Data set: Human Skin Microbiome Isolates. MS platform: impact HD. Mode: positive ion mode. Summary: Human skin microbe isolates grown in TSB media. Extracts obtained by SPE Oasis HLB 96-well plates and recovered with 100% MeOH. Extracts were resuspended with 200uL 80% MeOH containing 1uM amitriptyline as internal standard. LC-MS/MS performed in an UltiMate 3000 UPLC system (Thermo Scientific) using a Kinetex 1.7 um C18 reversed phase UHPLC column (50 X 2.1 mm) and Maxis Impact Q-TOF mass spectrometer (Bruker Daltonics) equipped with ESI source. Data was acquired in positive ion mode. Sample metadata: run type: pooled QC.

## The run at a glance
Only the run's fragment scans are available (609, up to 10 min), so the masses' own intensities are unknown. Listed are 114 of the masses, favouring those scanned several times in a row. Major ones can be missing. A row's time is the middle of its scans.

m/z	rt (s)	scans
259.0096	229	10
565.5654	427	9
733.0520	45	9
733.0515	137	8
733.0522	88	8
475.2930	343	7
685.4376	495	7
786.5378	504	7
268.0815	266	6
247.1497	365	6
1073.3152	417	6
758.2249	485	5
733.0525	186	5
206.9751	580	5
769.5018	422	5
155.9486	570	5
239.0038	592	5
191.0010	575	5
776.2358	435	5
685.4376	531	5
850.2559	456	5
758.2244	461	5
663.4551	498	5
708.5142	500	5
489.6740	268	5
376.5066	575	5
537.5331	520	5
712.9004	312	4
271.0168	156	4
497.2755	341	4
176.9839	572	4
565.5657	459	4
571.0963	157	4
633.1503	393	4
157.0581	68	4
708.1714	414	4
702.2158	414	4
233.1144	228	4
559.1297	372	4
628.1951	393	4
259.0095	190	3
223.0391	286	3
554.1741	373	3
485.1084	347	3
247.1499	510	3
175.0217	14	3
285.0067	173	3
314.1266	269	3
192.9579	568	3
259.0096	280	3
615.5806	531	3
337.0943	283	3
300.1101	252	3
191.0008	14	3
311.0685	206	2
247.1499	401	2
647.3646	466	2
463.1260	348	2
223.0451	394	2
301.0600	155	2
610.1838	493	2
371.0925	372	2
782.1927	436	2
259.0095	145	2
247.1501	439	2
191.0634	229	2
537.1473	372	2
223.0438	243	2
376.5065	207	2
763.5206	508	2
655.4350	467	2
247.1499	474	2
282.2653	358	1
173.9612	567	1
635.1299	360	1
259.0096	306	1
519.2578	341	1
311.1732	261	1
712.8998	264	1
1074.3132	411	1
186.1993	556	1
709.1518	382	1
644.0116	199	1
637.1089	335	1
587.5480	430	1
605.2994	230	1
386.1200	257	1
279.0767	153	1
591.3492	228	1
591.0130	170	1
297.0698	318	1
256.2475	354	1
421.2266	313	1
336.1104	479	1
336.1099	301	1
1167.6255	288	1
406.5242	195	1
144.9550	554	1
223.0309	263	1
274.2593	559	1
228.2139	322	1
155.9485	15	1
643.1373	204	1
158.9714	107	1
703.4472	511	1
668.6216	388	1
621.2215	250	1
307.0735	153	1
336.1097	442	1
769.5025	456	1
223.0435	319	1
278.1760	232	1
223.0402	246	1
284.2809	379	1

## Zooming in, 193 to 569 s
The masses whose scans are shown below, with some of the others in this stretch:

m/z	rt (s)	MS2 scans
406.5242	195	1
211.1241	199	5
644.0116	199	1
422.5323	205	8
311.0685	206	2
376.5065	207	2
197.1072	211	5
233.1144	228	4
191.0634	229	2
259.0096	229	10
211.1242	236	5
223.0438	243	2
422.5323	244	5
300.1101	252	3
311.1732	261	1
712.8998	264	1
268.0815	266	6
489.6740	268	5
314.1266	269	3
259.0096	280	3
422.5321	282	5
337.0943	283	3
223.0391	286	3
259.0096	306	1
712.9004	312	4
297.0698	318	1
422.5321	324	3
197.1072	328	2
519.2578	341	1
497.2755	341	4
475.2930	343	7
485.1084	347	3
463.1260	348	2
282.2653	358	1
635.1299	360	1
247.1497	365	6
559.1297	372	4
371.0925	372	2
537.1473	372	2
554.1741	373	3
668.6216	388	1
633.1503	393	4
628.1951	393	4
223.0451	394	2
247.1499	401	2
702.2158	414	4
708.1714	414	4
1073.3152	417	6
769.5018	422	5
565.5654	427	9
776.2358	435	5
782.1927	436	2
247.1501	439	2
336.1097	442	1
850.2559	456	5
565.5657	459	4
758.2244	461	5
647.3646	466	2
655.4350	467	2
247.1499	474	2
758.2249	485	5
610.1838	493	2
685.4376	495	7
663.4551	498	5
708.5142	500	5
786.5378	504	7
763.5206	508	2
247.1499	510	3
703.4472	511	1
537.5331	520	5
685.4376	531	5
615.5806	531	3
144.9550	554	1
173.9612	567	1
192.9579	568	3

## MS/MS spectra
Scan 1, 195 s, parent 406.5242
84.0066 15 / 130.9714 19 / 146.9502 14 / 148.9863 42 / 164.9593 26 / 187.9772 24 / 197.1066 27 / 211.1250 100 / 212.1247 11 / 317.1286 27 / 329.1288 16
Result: Likely inorganic or metal-containing ion. A better scan would help confirm this.

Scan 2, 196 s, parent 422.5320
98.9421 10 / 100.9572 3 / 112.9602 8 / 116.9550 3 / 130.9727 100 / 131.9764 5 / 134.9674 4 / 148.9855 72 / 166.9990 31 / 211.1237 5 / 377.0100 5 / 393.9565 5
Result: Likely inorganic or metal-containing ion.

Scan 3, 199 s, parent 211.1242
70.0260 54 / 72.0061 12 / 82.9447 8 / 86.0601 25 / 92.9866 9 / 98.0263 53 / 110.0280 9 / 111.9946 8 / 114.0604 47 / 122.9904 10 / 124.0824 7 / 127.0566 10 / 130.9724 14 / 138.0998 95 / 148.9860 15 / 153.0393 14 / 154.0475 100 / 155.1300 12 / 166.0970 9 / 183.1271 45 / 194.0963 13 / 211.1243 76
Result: Neutral losses: NH3 to 194.0963. No confident formula. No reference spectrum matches.

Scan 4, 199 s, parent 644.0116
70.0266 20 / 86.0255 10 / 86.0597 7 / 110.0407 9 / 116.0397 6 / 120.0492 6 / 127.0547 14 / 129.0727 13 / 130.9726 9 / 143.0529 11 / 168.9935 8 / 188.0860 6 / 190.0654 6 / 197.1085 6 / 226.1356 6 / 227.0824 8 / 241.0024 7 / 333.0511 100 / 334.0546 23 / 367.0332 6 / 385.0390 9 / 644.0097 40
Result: No confident formula. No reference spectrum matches.

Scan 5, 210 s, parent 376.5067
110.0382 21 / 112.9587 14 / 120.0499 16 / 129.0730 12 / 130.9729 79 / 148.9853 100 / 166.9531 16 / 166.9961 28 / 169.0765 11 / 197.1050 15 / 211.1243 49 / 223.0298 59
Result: Likely inorganic or metal-containing ion. A better scan would help confirm this.

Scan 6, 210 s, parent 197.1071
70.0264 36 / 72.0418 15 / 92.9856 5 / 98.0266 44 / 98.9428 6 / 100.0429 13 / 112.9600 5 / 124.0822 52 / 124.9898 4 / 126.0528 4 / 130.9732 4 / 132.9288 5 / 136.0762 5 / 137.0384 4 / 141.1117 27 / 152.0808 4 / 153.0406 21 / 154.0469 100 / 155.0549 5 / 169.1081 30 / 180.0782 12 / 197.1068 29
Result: No confident formula. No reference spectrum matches.

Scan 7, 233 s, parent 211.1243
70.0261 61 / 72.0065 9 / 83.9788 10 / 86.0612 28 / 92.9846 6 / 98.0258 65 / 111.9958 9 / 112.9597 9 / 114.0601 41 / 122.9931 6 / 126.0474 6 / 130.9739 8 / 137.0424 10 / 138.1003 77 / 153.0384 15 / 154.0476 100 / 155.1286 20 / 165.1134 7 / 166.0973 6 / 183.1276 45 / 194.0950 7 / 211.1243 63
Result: No confident formula. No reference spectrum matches.

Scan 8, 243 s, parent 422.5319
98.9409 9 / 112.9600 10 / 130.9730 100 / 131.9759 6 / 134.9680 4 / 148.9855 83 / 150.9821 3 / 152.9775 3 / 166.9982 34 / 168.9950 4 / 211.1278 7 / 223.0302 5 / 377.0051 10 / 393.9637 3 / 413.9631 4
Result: Likely inorganic or metal-containing ion.

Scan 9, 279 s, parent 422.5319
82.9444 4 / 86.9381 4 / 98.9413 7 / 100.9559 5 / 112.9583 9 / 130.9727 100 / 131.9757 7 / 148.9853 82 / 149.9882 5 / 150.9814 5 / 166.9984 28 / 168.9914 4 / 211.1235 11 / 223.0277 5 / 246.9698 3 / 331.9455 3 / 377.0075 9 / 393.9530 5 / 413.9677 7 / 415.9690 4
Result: Likely inorganic or metal-containing ion.

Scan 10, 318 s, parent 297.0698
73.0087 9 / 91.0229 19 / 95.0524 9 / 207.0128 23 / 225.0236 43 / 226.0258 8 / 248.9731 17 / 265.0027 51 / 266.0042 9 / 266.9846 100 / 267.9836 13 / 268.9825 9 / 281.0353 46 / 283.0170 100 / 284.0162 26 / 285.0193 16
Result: Likely metal adduct ion.

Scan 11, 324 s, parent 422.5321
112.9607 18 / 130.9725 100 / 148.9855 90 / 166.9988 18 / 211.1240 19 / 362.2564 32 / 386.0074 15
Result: Likely inorganic or metal-containing ion. A better scan would help confirm this.

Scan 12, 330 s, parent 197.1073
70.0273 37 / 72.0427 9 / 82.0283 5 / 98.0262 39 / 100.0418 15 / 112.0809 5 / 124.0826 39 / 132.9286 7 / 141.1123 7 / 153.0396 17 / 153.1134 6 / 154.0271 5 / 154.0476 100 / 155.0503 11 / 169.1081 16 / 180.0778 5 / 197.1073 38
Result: No confident formula. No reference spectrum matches.

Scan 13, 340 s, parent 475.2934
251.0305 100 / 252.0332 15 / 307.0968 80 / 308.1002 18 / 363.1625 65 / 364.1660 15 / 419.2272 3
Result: Best ion formula, uncertain: C26H35N8O+. This ion alone may not settle the call. Much of the strong signal is not assigned to this ion.

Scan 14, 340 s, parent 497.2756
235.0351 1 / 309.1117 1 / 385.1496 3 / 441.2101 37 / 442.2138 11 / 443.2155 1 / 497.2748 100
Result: Best ion formula, uncertain: C26H34N8NaO+. A better scan would help confirm this.

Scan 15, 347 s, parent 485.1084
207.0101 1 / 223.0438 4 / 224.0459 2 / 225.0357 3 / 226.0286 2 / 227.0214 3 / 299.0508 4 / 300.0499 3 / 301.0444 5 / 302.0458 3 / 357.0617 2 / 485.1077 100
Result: Likely siloxane background ion. A better scan would help confirm this.

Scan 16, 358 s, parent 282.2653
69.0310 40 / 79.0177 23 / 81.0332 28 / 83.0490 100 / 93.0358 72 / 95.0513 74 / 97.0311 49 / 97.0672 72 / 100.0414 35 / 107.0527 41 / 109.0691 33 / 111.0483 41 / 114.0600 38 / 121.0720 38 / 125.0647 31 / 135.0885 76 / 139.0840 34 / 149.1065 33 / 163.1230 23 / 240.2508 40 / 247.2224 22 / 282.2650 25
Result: No confident formula. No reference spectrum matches.

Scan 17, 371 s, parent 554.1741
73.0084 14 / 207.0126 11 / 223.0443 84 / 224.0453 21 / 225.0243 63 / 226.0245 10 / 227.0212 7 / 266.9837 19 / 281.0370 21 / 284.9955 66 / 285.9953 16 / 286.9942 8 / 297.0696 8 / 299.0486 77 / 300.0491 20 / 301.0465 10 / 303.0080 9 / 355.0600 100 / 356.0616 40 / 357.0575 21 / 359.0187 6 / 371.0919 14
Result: Best ion formula, uncertain: C26H29ClN7O3S+. This ion alone may not settle the call.
Peaks: 225.0243 C10H10ClN2S+; 227.0212 C9H8ClN2O3+

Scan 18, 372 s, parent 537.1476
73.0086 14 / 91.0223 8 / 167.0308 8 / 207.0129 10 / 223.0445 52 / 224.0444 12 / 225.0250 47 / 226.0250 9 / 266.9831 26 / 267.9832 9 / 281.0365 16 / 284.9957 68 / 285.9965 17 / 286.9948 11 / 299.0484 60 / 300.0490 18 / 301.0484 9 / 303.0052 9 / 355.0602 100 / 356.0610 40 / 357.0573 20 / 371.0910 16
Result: Best ion formula, uncertain: C26H26ClN6O3S+. This ion alone may not settle the call.
Peaks: 223.0445 C14H9NS+•; 225.0250 C10H10ClN2S+; 267.9832 C11H7ClNO3S+; 301.0484 C14H10ClN4O2+; 303.0052 C8H8ClN6O3S+

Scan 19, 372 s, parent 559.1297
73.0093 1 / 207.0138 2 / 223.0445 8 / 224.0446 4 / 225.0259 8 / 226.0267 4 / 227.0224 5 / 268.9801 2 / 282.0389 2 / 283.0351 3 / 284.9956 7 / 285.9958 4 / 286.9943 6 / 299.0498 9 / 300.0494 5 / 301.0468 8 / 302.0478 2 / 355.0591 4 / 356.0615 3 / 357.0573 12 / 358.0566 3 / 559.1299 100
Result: Best ion formula, uncertain: C26H25ClN6NaO3S+. A better scan would help confirm this.
Peaks: 268.9801 C13H7ClNaOS+; 286.9943 C10H5ClN4NaO3+; 356.0615 C18H15ClN3OS+; 559.1299 C26H25ClN6NaO3S+ (precursor)
Ranked candidates for C26H25ClN6O3S [M+Na]+: N#CCCN(C1CCCC1)S(=O)(=O)c1ccc(Nc2ncc3c(n2)-c2ccc(Cl)cc2NC(=O)C3)cc1, p=0.08; [C-]#[N+]CCN(C1CCCC1)S(=O)(=O)c1ccc(Nc2ncc3c(n2)-c2ccc(Cl)cc2NC(=O)C3)cc1, p=0.03; other, p=0.89

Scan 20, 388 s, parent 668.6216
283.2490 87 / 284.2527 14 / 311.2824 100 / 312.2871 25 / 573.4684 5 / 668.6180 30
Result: Best ion formula, uncertain: C41H82NO5+. A better scan would help confirm this.

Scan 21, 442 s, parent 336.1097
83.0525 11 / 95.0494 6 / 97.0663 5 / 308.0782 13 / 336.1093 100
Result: C17H14N5O3+; most likely C17H13N5O3 as [M+H]+. No structure assigned. A better scan would help confirm this.
Peaks: 95.0494 C6H7O+; 308.0782 C15H10N5O3+ (C2H4 lost); 336.1093 C17H14N5O3+ (precursor)

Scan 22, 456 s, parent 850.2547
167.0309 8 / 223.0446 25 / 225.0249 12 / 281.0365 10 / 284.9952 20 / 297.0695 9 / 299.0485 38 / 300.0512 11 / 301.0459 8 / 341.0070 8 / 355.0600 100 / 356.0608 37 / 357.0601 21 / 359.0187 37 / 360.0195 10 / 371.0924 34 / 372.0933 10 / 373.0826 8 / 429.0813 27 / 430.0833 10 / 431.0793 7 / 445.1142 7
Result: Best ion formula, uncertain: C42H44NO18+. This ion alone may not settle the call.
Peaks: 223.0446 C7H11O8+; 225.0249 C6H9O9+; 357.0601 C18H13O8+; 371.0924 C23H15O5+; 429.0813 C21H17O10+; 445.1142 C22H21O10+

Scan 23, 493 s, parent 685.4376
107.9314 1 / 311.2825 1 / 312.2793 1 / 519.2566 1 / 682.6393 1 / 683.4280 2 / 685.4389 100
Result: Ion formula C42H63NaO4P+; adduct and structure open. This ion alone may not settle the call.

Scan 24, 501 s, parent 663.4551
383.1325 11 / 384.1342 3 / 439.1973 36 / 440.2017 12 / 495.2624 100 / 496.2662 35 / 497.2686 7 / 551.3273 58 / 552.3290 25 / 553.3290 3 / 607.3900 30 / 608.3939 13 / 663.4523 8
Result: Ion formula C42H64O4P+; adduct and structure open. A better scan would help confirm this.

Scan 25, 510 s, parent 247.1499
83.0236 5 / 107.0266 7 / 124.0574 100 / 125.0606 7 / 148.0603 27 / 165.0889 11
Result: No confident formula. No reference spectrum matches.

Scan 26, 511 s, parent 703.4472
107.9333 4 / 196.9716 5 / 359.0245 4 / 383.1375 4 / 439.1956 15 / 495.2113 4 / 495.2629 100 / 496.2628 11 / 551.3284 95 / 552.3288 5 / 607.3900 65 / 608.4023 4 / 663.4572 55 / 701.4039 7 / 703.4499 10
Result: Best ion formula, uncertain: C42H65NaO5P+.
Peaks: 495.2629 C28H41NaO4P+; 551.3284 C34H48O4P+; 703.4499 C42H65NaO5P+ (precursor)

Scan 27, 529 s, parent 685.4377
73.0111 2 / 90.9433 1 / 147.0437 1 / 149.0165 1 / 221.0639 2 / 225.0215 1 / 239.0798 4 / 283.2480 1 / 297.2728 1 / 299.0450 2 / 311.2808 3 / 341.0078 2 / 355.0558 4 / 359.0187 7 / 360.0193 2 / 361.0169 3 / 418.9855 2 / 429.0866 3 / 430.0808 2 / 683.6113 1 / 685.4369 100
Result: Best ion formula, uncertain: C42H63NaO4P+. This ion alone may not settle the call.

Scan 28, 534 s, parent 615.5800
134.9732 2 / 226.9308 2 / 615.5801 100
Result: Best ion formula, uncertain: C38H76N2NaO2+. A better scan would help confirm this.

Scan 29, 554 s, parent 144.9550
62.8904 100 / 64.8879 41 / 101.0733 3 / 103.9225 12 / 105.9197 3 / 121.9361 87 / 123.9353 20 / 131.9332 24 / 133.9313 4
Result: Likely inorganic or metal-containing ion.

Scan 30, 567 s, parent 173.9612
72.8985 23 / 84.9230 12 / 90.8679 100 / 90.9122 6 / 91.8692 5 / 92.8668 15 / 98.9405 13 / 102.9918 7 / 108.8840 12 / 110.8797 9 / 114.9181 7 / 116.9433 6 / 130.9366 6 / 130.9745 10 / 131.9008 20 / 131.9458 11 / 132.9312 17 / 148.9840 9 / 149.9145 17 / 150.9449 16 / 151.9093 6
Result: Likely inorganic or metal-containing ion.

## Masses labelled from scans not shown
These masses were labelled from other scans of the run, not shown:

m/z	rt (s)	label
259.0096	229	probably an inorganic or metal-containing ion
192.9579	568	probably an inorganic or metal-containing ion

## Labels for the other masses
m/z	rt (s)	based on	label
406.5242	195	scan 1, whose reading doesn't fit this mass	not assigned
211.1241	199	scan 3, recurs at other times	not assigned (perhaps background, or a peak's tail)
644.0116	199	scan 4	not assigned
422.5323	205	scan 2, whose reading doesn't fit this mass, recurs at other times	not assigned (perhaps background, or a peak's tail)
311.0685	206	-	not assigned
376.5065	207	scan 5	probably an inorganic or metal-containing ion
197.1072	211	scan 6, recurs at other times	not assigned (perhaps background, or a peak's tail)
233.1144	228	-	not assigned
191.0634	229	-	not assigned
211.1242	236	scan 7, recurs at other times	not assigned (perhaps background, or a peak's tail)
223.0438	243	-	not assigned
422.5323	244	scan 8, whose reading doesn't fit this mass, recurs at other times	not assigned (perhaps background, or a peak's tail)
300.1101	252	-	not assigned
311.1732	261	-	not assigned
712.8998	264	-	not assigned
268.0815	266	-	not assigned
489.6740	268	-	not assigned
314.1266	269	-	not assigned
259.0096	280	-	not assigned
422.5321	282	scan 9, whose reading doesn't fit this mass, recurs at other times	not assigned (perhaps background, or a peak's tail)
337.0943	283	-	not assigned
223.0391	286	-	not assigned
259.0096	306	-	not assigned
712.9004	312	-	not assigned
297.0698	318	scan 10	probably a metal adduct ion
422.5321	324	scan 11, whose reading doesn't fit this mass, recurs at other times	not assigned (perhaps background, or a peak's tail)
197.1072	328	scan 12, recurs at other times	not assigned (perhaps background, or a peak's tail)
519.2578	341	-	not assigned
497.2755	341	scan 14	tentatively C26H34N8NaO+
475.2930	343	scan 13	tentatively C26H35N8O+ (the spectrum may be mixed)
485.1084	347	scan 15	probably a siloxane background ion
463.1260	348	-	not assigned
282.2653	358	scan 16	not assigned
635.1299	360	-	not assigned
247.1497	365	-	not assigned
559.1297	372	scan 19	tentatively C26H25ClN6NaO3S+
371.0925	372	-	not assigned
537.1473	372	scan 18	tentatively C26H26ClN6O3S+
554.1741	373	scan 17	tentatively C26H29ClN7O3S+
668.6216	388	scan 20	tentatively C41H82NO5+
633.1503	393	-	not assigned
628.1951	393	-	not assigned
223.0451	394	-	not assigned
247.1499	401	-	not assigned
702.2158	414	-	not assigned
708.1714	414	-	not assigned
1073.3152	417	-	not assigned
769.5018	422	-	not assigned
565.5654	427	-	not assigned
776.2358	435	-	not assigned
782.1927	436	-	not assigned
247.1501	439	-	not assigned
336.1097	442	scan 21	probably C17H13N5O3 [M+H]+
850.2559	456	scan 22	tentatively C42H44NO18+
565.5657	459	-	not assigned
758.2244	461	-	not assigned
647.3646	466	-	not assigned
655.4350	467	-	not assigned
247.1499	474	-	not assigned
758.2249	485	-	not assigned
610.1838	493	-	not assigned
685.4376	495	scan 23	probably C42H63NaO4P+
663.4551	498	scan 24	probably C42H64O4P+
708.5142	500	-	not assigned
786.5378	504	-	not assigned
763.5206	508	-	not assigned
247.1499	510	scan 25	not assigned
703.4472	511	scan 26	tentatively C42H65NaO5P+
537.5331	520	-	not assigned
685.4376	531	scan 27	tentatively C42H63NaO4P+
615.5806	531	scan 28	tentatively C38H76N2NaO2+
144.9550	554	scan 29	probably an inorganic or metal-containing ion
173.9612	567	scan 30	probably an inorganic or metal-containing ion